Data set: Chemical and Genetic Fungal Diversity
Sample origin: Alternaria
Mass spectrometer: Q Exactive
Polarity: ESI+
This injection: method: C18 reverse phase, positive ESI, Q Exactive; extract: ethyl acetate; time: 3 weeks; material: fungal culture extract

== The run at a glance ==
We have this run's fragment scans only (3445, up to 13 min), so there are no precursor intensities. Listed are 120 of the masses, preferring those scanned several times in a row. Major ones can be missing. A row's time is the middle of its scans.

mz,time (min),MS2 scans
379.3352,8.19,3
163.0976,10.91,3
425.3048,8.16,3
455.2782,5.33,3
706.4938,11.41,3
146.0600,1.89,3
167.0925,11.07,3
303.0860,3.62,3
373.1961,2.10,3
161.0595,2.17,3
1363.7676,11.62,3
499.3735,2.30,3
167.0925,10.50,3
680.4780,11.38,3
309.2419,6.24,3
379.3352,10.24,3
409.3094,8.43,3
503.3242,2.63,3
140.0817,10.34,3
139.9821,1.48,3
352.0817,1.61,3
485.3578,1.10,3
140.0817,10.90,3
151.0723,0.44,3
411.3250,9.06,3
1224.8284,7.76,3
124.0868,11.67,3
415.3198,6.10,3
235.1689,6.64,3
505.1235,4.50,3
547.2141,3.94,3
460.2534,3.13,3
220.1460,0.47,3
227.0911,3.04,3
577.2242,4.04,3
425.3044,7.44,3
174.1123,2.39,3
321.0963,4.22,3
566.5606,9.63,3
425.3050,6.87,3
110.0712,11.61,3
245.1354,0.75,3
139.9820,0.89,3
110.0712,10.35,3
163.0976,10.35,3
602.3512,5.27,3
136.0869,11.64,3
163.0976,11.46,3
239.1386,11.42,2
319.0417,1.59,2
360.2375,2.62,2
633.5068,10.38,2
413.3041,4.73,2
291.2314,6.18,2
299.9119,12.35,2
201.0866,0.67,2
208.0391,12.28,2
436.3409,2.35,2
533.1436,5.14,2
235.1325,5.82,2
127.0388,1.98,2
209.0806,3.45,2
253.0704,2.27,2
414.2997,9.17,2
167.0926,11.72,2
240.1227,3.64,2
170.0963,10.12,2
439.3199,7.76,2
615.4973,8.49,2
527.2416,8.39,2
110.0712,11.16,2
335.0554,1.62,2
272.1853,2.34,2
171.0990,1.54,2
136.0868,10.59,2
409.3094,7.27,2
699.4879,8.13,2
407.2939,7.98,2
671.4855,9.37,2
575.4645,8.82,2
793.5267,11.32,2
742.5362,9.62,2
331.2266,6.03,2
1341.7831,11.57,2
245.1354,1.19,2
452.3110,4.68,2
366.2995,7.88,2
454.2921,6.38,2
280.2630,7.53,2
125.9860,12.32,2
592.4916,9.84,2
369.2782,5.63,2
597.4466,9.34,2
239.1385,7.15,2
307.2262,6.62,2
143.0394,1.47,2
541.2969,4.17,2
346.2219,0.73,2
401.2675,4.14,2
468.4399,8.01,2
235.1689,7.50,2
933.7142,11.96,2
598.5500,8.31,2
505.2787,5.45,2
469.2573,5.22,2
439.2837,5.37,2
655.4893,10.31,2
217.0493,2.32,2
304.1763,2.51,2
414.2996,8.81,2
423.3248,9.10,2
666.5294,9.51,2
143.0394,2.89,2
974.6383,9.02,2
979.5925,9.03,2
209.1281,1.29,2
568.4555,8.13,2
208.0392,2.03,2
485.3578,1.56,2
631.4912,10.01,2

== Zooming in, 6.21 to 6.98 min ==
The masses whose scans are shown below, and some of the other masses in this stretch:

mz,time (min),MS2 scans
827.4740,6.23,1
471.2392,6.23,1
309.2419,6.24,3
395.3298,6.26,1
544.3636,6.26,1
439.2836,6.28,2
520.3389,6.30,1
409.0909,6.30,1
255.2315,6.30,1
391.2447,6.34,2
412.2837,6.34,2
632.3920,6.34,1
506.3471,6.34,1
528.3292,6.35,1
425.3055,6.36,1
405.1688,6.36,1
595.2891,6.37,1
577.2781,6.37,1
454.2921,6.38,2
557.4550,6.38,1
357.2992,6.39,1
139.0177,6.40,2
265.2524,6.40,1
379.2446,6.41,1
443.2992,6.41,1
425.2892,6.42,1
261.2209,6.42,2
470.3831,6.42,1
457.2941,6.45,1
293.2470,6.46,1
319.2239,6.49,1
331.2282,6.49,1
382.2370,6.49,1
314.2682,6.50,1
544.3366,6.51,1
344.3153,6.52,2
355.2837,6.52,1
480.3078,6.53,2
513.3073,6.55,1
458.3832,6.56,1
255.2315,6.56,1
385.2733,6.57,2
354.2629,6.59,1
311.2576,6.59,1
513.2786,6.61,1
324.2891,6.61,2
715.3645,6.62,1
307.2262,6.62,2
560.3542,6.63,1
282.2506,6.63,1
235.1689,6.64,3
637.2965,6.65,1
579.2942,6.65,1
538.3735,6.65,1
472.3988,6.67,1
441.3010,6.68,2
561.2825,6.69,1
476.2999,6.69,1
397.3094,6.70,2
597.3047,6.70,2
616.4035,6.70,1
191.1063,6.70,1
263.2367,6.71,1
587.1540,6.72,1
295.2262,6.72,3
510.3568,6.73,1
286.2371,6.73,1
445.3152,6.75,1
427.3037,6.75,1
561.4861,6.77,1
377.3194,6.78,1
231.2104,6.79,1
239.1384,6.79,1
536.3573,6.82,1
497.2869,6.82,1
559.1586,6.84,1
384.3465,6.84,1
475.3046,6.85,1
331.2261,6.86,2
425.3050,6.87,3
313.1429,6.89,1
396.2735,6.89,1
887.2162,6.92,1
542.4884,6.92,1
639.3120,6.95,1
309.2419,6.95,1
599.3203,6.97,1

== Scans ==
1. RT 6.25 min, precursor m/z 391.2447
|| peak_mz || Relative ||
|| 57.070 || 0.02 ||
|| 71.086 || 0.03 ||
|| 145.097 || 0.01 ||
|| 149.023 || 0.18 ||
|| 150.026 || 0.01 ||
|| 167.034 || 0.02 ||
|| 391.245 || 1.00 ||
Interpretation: Best ion formula, uncertain: C21H36NaO5+. A better scan would help confirm this. (p = 0.81).
Assigned peaks: 57.070 C4H9+; 71.086 C5H11+; 149.023 C8H5O3+; 167.034 C8H7O4+; 391.245 precursor

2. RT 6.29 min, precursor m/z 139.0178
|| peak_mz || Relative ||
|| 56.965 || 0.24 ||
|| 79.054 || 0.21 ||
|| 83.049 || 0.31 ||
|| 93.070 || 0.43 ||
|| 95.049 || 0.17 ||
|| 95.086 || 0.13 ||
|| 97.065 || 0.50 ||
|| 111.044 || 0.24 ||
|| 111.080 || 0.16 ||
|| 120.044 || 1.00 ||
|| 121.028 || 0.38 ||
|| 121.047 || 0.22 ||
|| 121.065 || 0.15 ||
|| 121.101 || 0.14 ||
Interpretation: Probably not a sample metabolite as such: calcium adduct ion, CaC4H7N2O+. A better scan would help confirm this. (p = 0.77)

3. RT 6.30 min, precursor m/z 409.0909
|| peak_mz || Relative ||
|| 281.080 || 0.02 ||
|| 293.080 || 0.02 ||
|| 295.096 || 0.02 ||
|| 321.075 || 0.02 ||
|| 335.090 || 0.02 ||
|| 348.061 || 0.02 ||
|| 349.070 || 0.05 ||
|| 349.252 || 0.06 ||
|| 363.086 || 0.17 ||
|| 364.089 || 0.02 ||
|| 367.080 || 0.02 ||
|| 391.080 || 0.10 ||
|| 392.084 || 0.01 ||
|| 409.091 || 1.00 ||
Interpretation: Ion C22H17O8+, likely [M+H]+ of C22H16O8; structure open. (p = 0.92).
Assigned peaks: 281.080 C17H13O4+; 293.080 C18H13O4+; 295.096 C18H15O4+; 321.075 C19H13O5+; 335.090 C20H15O5+; 349.070 C20H13O6+; 363.086 C21H15O6+; 367.080 C20H15O7+; 391.080 C22H15O7+; 409.091 precursor

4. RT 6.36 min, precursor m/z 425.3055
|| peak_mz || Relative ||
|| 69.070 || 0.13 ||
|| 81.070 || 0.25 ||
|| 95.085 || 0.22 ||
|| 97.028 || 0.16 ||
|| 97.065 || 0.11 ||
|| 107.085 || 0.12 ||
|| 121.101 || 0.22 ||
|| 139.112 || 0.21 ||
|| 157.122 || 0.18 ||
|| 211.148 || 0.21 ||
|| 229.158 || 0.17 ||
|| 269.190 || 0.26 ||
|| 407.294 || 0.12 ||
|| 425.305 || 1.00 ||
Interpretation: Best ion formula, uncertain: C28H41O3+. A better scan would help confirm this. (p = 0.85).
Assigned peaks: 69.070 C5H9+; 81.070 C6H9+; 95.085 C7H11+; 97.028 C5H5O2+; 97.065 C6H9O+; 107.085 C8H11+; 139.112 C9H15O+; 157.122 C9H17O2+; 211.148 C16H19+; 229.158 C16H21O+; 269.190 C19H25O+; 407.294 C28H39O2+; 425.305 precursor

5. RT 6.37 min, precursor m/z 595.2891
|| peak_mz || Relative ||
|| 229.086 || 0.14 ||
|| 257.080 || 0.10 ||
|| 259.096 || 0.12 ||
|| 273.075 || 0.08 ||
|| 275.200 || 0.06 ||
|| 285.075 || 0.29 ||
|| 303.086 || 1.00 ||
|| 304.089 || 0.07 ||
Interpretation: Ion formula C34H43O9+; adduct and structure open. (p = 0.96).
Assigned peaks: 229.086 C14H13O3+; 257.080 C15H13O4+; 259.096 C15H15O4+; 273.075 C15H13O5+; 275.200 C18H27O2+; 285.075 C16H13O5+; 303.086 C16H15O6+

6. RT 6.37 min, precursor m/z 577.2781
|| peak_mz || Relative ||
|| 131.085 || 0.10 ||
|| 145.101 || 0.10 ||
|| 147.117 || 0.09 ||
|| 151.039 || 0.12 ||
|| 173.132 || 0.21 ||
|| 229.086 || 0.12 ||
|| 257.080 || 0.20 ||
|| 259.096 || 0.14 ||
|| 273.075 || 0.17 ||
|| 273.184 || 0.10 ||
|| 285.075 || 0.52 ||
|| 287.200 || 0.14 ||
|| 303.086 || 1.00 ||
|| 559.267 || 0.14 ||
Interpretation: Ion formula C34H41O8+; adduct and structure open. (p = 0.95).
Assigned peaks: 131.085 C10H11+; 145.101 C11H13+; 147.117 C11H15+; 151.039 C8H7O3+; 173.132 C13H17+; 229.086 C14H13O3+; 257.080 C15H13O4+; 259.096 C15H15O4+; 273.075 C15H13O5+; 273.184 C18H25O2+; 285.075 C16H13O5+; 287.200 C19H27O2+; 303.086 C16H15O6+; 559.267 C34H39O7+

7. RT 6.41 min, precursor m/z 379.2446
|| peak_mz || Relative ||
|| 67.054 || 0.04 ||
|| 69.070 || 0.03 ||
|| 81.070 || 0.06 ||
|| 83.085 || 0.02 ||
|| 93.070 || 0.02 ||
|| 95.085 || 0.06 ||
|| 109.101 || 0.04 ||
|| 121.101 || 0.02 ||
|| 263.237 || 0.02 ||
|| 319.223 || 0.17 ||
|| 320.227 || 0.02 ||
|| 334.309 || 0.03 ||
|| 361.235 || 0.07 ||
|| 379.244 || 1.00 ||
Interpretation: Ion C20H36NaO5+, likely [M+Na]+ of C20H36O5; structure open. (p = 0.94).
Assigned peaks: 67.054 C5H7+; 69.070 C5H9+; 81.070 C6H9+; 83.085 C6H11+; 93.070 C7H9+; 95.085 C7H11+; 109.101 C8H13+; 263.237 C18H31O+; 319.223 C18H32NaO3+; 361.235 C20H34NaO4+; 379.244 precursor

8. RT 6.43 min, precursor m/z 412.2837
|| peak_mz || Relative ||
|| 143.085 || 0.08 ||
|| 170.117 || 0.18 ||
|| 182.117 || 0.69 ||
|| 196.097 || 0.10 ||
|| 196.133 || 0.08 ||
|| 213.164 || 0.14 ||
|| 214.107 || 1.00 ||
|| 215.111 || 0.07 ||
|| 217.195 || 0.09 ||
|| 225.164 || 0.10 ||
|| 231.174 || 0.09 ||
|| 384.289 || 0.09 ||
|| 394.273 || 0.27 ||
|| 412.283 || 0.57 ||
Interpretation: Ion formula C26H38NO3+; adduct and structure open. (p = 0.99). Class: Prenol lipids.
Assigned peaks: 143.085 C11H11+; 170.117 C9H16NO2+; 182.117 C10H16NO2+; 196.097 C10H14NO3+; 196.133 C11H18NO2+; 213.164 C16H21+; 217.195 C16H25+; 225.164 C17H21+; 231.174 C16H23O+; 384.289 C25H38NO2+; 394.273 C26H36NO2+; 412.283 precursor

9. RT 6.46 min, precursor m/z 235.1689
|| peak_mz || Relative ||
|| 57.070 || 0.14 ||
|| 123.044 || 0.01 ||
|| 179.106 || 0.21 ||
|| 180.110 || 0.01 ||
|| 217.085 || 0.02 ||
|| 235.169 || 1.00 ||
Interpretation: Likely 3,5-Ditert-butyl-4-hydroxybenzaldehyde, CC(C)(C)c1cc(C=O)cc(C(C)(C)C)c1O (C15H22O2, [M+H]+). (p = 0.88).
Assigned peaks: 57.070 C4H9+ from *C(C)(C)C; 123.044 C7H7O2+; 179.106 C11H15O2+ from *c1cc(C=O)cc(C(C)(C)C)c1O; 235.169 precursor
Candidates for C15H22O2 [M+H]+, with the chance of each: 3,5-Ditert-butyl-4-hydroxybenzaldehyde, CC(C)(C)c1cc(C=O)cc(C(C)(C)C)c1O: 88%; 3,5-Di-tert-butylsalicylaldehyde, CC(C)(C)c1cc(C=O)c(O)c(C(C)(C)C)c1: 6%; something else: 6%

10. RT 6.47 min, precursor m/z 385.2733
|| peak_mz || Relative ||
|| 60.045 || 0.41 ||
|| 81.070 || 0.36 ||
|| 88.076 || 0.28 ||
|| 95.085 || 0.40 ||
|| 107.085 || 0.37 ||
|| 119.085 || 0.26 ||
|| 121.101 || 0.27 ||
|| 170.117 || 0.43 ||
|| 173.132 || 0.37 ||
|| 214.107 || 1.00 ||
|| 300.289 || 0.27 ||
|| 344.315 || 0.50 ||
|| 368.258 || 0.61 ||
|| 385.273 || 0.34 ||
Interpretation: Ion formula C25H37O3+; adduct and structure open. (p = 0.93).
Assigned peaks: 81.070 C6H9+; 95.085 C7H11+; 107.085 C8H11+; 119.085 C9H11+; 173.132 C13H17+; 385.273 precursor

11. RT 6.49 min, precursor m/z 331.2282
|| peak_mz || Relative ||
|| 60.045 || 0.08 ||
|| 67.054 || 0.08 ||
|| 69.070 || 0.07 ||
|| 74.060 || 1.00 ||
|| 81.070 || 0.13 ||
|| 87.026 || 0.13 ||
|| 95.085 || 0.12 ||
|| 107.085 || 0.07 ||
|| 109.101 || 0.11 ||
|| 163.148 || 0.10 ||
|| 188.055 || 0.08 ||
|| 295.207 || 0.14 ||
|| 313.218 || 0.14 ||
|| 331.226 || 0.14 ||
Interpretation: Best ion formula, uncertain: C18H35O3S+. A better scan would help confirm this.

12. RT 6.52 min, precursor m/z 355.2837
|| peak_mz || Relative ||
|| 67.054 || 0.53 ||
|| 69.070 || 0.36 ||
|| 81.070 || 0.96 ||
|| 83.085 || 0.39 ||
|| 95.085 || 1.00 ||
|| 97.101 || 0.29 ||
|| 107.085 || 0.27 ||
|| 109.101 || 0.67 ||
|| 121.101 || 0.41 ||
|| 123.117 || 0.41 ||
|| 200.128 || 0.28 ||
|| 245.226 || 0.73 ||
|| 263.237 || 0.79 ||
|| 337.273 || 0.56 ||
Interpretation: Ion C21H39O4+, likely [M+H]+ of C21H38O4; structure open. (p = 0.97).
Assigned peaks: 67.054 C5H7+; 69.070 C5H9+; 81.070 C6H9+; 83.085 C6H11+; 95.085 C7H11+; 97.101 C7H13+; 107.085 C8H11+; 109.101 C8H13+; 123.117 C9H15+; 245.226 C18H29+; 263.237 C18H31O+; 337.273 C21H37O3+

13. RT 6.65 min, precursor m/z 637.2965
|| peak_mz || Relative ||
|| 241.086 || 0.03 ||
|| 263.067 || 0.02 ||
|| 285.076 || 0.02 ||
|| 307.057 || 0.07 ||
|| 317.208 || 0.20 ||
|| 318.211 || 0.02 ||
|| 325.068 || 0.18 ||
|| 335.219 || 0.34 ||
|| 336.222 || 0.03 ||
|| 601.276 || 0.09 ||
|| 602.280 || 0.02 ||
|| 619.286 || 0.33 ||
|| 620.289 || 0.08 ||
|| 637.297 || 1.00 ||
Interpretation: Ion C34H46NaO10+, likely [M+Na]+ of C34H46O10; structure open. (p = 0.95). Class: Benzene and substituted derivatives.
Assigned peaks: 241.086 C15H13O3+; 263.067 C15H12NaO3+; 285.076 C16H13O5+; 307.057 C16H12NaO5+; 317.208 C18H30NaO3+; 325.068 C16H14NaO6+; 335.219 C18H32NaO4+; 619.286 C34H44NaO9+; 637.297 precursor

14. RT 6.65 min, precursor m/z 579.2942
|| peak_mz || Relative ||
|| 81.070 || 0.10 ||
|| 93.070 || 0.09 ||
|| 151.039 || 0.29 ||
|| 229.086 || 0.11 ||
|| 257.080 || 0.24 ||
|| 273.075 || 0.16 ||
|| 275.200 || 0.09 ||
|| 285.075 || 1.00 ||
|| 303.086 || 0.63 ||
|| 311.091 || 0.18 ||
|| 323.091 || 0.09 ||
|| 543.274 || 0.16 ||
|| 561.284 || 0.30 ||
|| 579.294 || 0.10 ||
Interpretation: Ion formula C34H43O8+; adduct and structure open. (p = 0.99).
Assigned peaks: 81.070 C6H9+; 93.070 C7H9+; 151.039 C8H7O3+; 229.086 C14H13O3+; 257.080 C15H13O4+; 273.075 C15H13O5+; 275.200 C18H27O2+; 285.075 C16H13O5+; 303.086 C16H15O6+; 311.091 C18H15O5+; 323.091 C19H15O5+; 543.274 C34H39O6+; 561.284 C34H41O7+; 579.294 precursor

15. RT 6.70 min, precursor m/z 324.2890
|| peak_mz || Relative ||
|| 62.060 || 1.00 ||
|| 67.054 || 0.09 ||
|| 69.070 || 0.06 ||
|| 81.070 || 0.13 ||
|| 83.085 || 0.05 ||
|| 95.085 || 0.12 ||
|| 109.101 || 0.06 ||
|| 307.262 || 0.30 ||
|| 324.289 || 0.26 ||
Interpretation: [M+H]+ of NAE 18:2, C20H37NO2. (p = 0.96).
Assigned peaks: 62.060 C2H8NO+; 67.054 C5H7+; 69.070 C5H9+; 81.070 C6H9+; 83.085 C6H11+; 95.085 C7H11+; 109.101 C8H13+; 307.262 C20H35O2+; 324.289 precursor

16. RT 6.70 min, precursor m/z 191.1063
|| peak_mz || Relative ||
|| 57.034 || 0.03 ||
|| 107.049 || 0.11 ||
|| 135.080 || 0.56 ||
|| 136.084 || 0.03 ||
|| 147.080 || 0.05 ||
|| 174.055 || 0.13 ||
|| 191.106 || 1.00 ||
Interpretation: Ion formula C12H15O2+; adduct and structure open. (p = 1.00).
Assigned peaks: 57.034 C3H5O+; 107.049 C7H7O+; 135.080 C9H11O+; 147.080 C10H11O+; 191.106 precursor

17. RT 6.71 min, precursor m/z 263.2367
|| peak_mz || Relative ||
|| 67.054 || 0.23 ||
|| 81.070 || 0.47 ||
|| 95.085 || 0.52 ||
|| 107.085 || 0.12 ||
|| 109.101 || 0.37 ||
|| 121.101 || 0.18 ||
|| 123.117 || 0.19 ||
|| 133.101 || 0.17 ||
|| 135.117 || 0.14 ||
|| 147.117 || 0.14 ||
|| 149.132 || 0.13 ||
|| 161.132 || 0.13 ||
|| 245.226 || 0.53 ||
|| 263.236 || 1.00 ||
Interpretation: Ion formula C18H31O+; adduct and structure open. (p = 1.00). Class: Fatty Acyls.
Assigned peaks: 67.054 C5H7+; 81.070 C6H9+; 95.085 C7H11+; 107.085 C8H11+; 109.101 C8H13+; 123.117 C9H15+; 133.101 C10H13+; 135.117 C10H15+; 147.117 C11H15+; 149.132 C11H17+; 161.132 C12H17+; 245.226 C18H29+; 263.236 precursor

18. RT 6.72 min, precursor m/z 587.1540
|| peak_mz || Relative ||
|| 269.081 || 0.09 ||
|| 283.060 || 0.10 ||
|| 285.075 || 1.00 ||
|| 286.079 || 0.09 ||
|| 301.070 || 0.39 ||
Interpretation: Ion C32H27O11+, likely [M+H]+ of C32H26O11; structure open. (p = 0.84).
Assigned peaks: 269.081 C16H13O4+; 283.060 C16H11O5+; 285.075 C16H13O5+; 301.070 C16H13O6+

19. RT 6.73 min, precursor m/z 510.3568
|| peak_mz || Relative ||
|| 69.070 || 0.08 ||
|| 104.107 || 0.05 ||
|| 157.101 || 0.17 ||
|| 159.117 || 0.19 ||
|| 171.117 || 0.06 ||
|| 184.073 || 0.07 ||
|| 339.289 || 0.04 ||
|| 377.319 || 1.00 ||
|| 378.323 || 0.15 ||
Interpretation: Best ion formula, uncertain: C32H48NO4+. (p = 0.88).
Assigned peaks: 69.070 C5H9+; 104.107 C5H14NO+; 157.101 C12H13+; 159.117 C12H15+; 171.117 C13H15+; 339.289 C21H39O3+; 377.319 C28H41+

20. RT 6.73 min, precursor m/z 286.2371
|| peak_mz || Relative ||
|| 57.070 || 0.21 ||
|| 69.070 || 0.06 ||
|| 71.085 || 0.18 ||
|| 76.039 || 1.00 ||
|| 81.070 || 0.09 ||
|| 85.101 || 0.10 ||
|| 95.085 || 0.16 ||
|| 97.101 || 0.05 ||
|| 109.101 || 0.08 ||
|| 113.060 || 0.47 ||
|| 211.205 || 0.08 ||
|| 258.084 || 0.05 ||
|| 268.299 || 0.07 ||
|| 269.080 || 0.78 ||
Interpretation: [M+H]+ of C16H31NO3: Gly-C14:0, CCCCCCCCCCCCCC(=O)NCC(=O)O, or an isomer much like it. (p = 0.97). Class: Carboxylic acids and derivatives.
Assigned peaks: 57.070 C4H9+; 69.070 C5H9+; 71.085 C5H11+; 76.039 C2H6NO2+; 81.070 C6H9+; 85.101 C6H13+; 95.085 C7H11+; 97.101 C7H13+; 109.101 C8H13+; 113.060 C6H9O2+; 211.205 C14H27O+

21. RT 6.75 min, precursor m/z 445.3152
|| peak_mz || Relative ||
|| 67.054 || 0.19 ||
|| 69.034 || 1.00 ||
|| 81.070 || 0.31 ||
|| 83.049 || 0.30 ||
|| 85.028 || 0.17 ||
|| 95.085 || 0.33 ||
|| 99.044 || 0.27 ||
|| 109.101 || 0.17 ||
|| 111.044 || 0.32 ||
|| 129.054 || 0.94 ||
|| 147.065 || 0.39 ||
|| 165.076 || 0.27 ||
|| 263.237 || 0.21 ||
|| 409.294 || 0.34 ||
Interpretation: A weak lead: FA 18:2 ester of mannitol, C24H44O7, [M+H]+. (p = 0.51).
Assigned peaks: 67.054 C5H7+; 69.034 C4H5O+; 81.070 C6H9+; 83.049 C5H7O+; 85.028 C4H5O2+; 95.085 C7H11+; 99.044 C5H7O2+; 109.101 C8H13+; 111.044 C6H7O2+; 129.054 C6H9O3+; 147.065 C6H11O4+; 165.076 C6H13O5+; 263.237 C18H31O+; 409.294 C24H41O5+

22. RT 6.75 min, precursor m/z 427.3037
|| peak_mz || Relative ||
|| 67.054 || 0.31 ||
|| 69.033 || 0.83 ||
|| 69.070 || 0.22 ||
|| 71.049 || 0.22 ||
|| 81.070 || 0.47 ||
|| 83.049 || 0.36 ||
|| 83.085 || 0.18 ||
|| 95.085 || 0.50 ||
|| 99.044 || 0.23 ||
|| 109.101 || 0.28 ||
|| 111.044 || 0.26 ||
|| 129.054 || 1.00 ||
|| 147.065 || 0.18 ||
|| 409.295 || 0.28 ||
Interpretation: Comes out with scan 21, and the two masses fit one molecule, C24H44O7, as [M+H]+ there and [M+H-H2O]+ here. So this ion is probably C24H43O6+.
Assigned peaks: 67.054 C5H7+; 69.033 C4H5O+; 69.070 C5H9+; 71.049 C4H7O+; 81.070 C6H9+; 83.049 C5H7O+; 83.085 C6H11+; 95.085 C7H11+; 99.044 C5H7O2+; 109.101 C8H13+; 111.044 C6H7O2+; 129.054 C6H9O3+; 147.065 C6H11O4+; 409.295 C24H41O5+
Candidates, with the chance of each: CCCCCC=CCC=CCCCCCCCC(=O)OC(CO)C1OCC(O)C1O as [M+H]+: 9%; CCCCCCC(O)CC=CCCCCCCCC(=O)OC(CO)C1OCC(O)C1O as [M+H-H2O]+: 4%; something else: 87%

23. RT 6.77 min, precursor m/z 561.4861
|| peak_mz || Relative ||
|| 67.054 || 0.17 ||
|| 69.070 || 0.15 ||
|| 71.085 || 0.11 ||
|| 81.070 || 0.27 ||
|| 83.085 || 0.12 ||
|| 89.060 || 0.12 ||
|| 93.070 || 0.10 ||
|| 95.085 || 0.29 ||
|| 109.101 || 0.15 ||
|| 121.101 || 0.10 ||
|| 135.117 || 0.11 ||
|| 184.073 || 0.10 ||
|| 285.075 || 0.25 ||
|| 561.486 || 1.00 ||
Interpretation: By mass alone: 135.117 C10H15+, 109.101 C8H13+, 95.085 C7H11+, 93.070 C7H9+, 89.060 C4H9O2+, 83.085 C6H11+, 81.070 C6H9+, 71.085 C5H11+, 69.070 C5H9+, 67.054 C5H7+. Possible markers: 89.060 (polyethylene glycol unit). No formula scored well. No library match.

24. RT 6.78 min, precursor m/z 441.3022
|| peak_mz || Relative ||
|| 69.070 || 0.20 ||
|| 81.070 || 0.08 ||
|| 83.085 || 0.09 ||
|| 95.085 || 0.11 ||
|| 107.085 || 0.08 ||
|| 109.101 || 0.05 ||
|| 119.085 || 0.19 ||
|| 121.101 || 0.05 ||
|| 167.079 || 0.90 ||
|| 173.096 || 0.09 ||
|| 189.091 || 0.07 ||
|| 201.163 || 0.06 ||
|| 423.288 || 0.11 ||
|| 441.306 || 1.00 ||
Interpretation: By mass alone: 119.085 C9H11+, 109.101 C8H13+, 107.085 C8H11+, 95.085 C7H11+, 83.085 C6H11+, 81.070 C6H9+, 69.070 C5H9+. No formula scored well. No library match.

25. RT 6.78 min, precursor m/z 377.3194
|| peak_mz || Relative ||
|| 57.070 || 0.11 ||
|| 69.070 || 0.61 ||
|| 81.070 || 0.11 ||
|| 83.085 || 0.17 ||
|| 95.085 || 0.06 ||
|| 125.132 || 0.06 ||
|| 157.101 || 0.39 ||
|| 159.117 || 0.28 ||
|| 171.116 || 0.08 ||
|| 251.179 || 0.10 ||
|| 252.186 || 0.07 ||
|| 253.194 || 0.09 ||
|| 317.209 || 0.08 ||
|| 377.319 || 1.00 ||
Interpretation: Ion formula C28H41+; adduct and structure open. (p = 0.99).
Assigned peaks: 57.070 C4H9+; 69.070 C5H9+; 81.070 C6H9+; 83.085 C6H11+; 95.085 C7H11+; 125.132 C9H17+; 157.101 C12H13+; 159.117 C12H15+; 171.116 C13H15+; 251.179 C19H23+; 252.186 C19H24+•; 253.194 C19H25+; 377.319 precursor

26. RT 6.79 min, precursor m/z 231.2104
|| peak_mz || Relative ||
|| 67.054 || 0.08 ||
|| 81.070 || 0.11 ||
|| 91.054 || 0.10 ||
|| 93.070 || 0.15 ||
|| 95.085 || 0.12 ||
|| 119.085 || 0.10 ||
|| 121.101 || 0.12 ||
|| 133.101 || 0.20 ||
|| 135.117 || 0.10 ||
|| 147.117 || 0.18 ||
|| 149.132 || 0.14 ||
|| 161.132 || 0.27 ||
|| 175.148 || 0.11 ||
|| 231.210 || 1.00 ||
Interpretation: Ion formula C17H27+; adduct and structure open. (p = 1.00).
Assigned peaks: 67.054 C5H7+; 81.070 C6H9+; 91.054 C7H7+; 93.070 C7H9+; 95.085 C7H11+; 119.085 C9H11+; 133.101 C10H13+; 135.117 C10H15+; 147.117 C11H15+; 149.132 C11H17+; 161.132 C12H17+; 175.148 C13H19+; 231.210 precursor

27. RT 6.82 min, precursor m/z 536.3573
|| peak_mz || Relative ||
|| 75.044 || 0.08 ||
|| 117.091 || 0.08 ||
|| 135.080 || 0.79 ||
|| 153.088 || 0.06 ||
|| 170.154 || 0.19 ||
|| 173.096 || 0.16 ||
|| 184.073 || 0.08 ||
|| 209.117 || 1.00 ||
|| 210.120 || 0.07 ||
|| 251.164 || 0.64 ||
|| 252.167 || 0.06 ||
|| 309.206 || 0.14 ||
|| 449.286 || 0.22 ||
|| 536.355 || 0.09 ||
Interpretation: Ion C30H50NO7+, likely [M+NH4]+ of C30H46O7; structure open. (p = 0.95). Class: Benzene and substituted derivatives.
Assigned peaks: 75.044 C3H7O2+; 117.091 C6H13O2+; 135.080 C9H11O+; 170.154 C10H20NO+; 173.096 C12H13O+; 209.117 C12H17O3+; 251.164 C15H23O3+; 309.206 C18H29O4+; 536.355 precursor

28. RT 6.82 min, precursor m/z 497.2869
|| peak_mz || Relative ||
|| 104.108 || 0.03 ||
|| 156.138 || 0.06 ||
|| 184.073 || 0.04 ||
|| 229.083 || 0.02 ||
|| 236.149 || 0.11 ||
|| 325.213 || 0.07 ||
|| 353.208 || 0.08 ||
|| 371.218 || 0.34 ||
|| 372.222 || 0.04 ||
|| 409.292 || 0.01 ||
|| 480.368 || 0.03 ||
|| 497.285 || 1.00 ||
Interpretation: Ion formula C28H42NaO6+; adduct and structure open. Another ion of the same compound would help confirm this. (p = 0.97).
Assigned peaks: 229.083 C12H14NaO3+; 325.213 C20H30NaO2+; 353.208 C21H30NaO3+; 371.218 C21H32NaO4+; 497.285 precursor

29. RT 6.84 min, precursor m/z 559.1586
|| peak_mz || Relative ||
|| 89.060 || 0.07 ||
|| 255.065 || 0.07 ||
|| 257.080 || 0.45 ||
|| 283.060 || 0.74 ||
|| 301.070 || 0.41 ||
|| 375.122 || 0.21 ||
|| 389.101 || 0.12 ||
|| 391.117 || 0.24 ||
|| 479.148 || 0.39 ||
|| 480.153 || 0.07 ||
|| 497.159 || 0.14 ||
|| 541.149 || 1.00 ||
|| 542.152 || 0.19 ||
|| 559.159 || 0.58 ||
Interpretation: Ion formula C31H27O10+; adduct and structure open. (p = 0.98).
Assigned peaks: 89.060 C4H9O2+; 255.065 C15H11O4+; 257.080 C15H13O4+; 283.060 C16H11O5+; 301.070 C16H13O6+; 375.122 C23H19O5+; 389.101 C23H17O6+; 391.117 C23H19O6+; 479.148 C30H23O6+; 497.159 C30H25O7+; 541.149 C31H25O9+; 559.159 precursor

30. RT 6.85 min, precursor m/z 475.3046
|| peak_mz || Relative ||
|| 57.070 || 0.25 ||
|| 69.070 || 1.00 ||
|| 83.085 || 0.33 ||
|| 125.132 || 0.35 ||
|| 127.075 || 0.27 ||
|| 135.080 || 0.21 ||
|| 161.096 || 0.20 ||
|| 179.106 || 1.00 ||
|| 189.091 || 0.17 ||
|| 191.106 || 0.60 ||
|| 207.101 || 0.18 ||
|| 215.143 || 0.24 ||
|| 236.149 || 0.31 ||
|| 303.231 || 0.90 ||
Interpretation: Ion formula C28H43O6+; adduct and structure open. (p = 0.94). Class: Prenol lipids.
Assigned peaks: 57.070 C4H9+; 69.070 C5H9+; 83.085 C6H11+; 125.132 C9H17+; 127.075 C7H11O2+; 135.080 C9H11O+; 161.096 C11H13O+; 179.106 C11H15O2+; 189.091 C12H13O2+; 191.106 C12H15O2+; 207.101 C12H15O3+; 215.143 C15H19O+; 303.231 C20H31O2+

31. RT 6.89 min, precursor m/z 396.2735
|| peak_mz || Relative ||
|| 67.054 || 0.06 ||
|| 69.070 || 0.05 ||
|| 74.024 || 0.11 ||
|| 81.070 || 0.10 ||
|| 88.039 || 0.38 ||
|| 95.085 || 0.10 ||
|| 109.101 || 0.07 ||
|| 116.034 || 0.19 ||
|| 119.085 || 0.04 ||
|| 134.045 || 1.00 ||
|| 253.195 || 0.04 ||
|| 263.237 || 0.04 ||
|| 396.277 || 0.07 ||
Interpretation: Ion C22H38NO5+, likely [M+H]+ of C22H37NO5; structure open. (p = 0.98). Class: Carboxylic acids and derivatives.
Assigned peaks: 67.054 C5H7+; 69.070 C5H9+; 74.024 C2H4NO2+; 81.070 C6H9+; 88.039 C3H6NO2+; 95.085 C7H11+; 109.101 C8H13+; 116.034 C4H6NO3+; 119.085 C9H11+; 134.045 C4H8NO4+; 253.195 C19H25+; 263.237 C18H31O+; 396.277 precursor

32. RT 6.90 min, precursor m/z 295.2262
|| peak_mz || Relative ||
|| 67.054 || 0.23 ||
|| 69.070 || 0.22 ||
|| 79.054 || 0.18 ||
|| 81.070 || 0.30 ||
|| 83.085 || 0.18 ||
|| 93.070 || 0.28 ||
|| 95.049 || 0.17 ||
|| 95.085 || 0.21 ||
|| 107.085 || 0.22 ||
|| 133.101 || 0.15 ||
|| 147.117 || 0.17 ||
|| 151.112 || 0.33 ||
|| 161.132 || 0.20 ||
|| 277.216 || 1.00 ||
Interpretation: A weak lead: FA 18:3;O, C18H30O3, [M+H]+. (p = 0.56).
Assigned peaks: 67.054 C5H7+; 69.070 C5H9+; 79.054 C6H7+; 81.070 C6H9+; 83.085 C6H11+; 93.070 C7H9+; 95.049 C6H7O+; 95.085 C7H11+; 107.085 C8H11+; 133.101 C10H13+; 147.117 C11H15+; 151.112 C10H15O+; 161.132 C12H17+; 277.216 C18H29O2+

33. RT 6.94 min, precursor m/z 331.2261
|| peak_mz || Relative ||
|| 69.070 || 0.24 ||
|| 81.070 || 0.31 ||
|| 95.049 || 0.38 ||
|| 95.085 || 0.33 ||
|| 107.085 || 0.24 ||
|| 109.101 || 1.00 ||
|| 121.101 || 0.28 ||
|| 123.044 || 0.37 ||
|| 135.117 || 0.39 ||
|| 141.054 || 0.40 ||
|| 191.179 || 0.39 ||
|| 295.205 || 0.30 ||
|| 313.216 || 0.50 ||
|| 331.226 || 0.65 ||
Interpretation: Ion C21H31O3+, likely [M+H]+ of C21H30O3; structure open. (p = 0.89). Class: Prenol lipids.
Assigned peaks: 69.070 C5H9+; 81.070 C6H9+; 95.049 C6H7O+; 95.085 C7H11+; 107.085 C8H11+; 109.101 C8H13+; 123.044 C7H7O2+; 135.117 C10H15+; 141.054 C7H9O3+; 191.179 C14H23+; 295.205 C21H27O+; 313.216 C21H29O2+; 331.226 precursor

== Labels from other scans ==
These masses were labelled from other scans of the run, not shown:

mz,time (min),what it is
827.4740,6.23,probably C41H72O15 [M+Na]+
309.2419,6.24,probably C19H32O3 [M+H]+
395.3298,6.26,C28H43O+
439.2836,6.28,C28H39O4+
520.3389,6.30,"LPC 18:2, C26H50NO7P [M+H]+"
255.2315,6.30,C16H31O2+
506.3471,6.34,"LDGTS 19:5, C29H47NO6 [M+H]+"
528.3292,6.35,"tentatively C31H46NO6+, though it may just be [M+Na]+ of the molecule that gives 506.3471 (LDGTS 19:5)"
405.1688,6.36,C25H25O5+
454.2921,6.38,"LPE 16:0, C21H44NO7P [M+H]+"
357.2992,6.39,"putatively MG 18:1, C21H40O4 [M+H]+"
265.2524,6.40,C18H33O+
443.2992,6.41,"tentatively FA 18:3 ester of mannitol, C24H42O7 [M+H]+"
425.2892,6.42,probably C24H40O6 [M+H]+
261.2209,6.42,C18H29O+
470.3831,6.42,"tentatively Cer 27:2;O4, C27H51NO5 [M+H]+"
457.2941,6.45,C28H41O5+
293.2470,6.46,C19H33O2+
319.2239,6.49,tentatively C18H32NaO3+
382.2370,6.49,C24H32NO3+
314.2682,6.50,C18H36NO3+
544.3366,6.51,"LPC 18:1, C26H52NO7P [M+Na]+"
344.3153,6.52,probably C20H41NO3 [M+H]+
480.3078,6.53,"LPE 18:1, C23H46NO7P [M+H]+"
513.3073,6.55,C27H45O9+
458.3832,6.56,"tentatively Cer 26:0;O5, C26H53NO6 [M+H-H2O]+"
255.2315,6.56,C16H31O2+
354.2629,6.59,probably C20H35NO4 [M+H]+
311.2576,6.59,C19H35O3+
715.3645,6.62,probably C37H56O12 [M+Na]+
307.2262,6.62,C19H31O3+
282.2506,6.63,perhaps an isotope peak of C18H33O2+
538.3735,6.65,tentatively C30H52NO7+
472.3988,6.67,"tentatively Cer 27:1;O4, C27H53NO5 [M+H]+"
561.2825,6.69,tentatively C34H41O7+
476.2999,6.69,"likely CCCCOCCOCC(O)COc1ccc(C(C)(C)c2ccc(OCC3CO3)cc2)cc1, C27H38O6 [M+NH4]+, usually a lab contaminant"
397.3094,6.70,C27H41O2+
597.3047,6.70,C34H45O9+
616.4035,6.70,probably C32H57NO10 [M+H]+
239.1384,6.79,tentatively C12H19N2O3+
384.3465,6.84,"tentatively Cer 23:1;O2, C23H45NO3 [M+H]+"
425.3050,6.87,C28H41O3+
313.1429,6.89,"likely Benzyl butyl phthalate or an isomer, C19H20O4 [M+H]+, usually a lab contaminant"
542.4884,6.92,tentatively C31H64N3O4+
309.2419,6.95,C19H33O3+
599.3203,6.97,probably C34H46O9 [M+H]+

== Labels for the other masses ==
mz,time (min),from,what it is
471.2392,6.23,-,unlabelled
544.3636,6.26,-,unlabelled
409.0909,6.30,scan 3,probably C22H16O8 [M+H]+
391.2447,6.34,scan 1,tentatively C21H36NaO5+
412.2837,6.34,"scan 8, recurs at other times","C26H38NO3+ (perhaps background, or a peak's tail)"
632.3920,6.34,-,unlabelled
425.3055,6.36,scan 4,tentatively C28H41O3+
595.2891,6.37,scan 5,C34H43O9+
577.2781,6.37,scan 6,C34H41O8+
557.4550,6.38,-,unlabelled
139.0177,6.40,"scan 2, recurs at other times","probably a calcium adduct ion (perhaps background, or a peak's tail)"
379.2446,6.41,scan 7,probably C20H36O5 [M+Na]+
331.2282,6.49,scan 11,tentatively C18H35O3S+
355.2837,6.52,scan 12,probably C21H38O4 [M+H]+
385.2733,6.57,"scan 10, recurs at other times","C25H37O3+ (perhaps background, or a peak's tail)"
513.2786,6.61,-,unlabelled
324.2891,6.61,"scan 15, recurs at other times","NAE 18:2, C20H37NO2 [M+H]+ (perhaps background, or a peak's tail)"
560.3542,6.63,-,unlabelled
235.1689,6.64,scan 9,"likely 3,5-Ditert-butyl-4-hydroxybenzaldehyde, C15H22O2 [M+H]+, usually a lab contaminant"
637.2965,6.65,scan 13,probably C34H46O10 [M+Na]+
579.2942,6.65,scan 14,C34H43O8+
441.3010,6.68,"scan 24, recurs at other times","unlabelled (perhaps background, or a peak's tail)"
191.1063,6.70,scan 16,C12H15O2+
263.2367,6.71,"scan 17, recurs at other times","C18H31O+ (perhaps background, or a peak's tail)"
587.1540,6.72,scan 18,probably C32H26O11 [M+H]+
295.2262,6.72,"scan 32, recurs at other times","tentatively FA 18:3;O, C18H30O3 [M+H]+ (perhaps background, or a peak's tail)"
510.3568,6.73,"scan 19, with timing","tentatively C32H48NO4+, though it may just be [M+K]+ of the molecule that gives 472.3988 (tentatively Cer 27:1;O4)"
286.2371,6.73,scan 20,"Gly-C14:0 or an isomer, C16H31NO3 [M+H]+"
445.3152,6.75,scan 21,"tentatively FA 18:2 ester of mannitol, C24H44O7 [M+H]+"
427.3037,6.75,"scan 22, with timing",probably [M+H-H2O]+ of the molecule that gives 445.3152 (tentatively FA 18:2 ester of mannitol)
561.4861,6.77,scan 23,unlabelled
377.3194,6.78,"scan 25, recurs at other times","C28H41+ (perhaps background, or a peak's tail)"
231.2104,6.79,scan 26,C17H27+
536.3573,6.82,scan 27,probably C30H46O7 [M+NH4]+
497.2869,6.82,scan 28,probably C28H42NaO6+
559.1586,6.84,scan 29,C31H27O10+
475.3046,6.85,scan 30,C28H43O6+
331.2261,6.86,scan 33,probably C21H30O3 [M+H]+
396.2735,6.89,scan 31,probably C22H37NO5 [M+H]+
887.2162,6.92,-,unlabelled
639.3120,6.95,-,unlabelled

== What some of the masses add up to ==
- At 6.75 min, 2 masses probably come from one molecule, tentatively FA 18:2 ester of mannitol (C24H44O7): 445.3152 [M+H]+ and 427.3037 [M+H-H2O]+.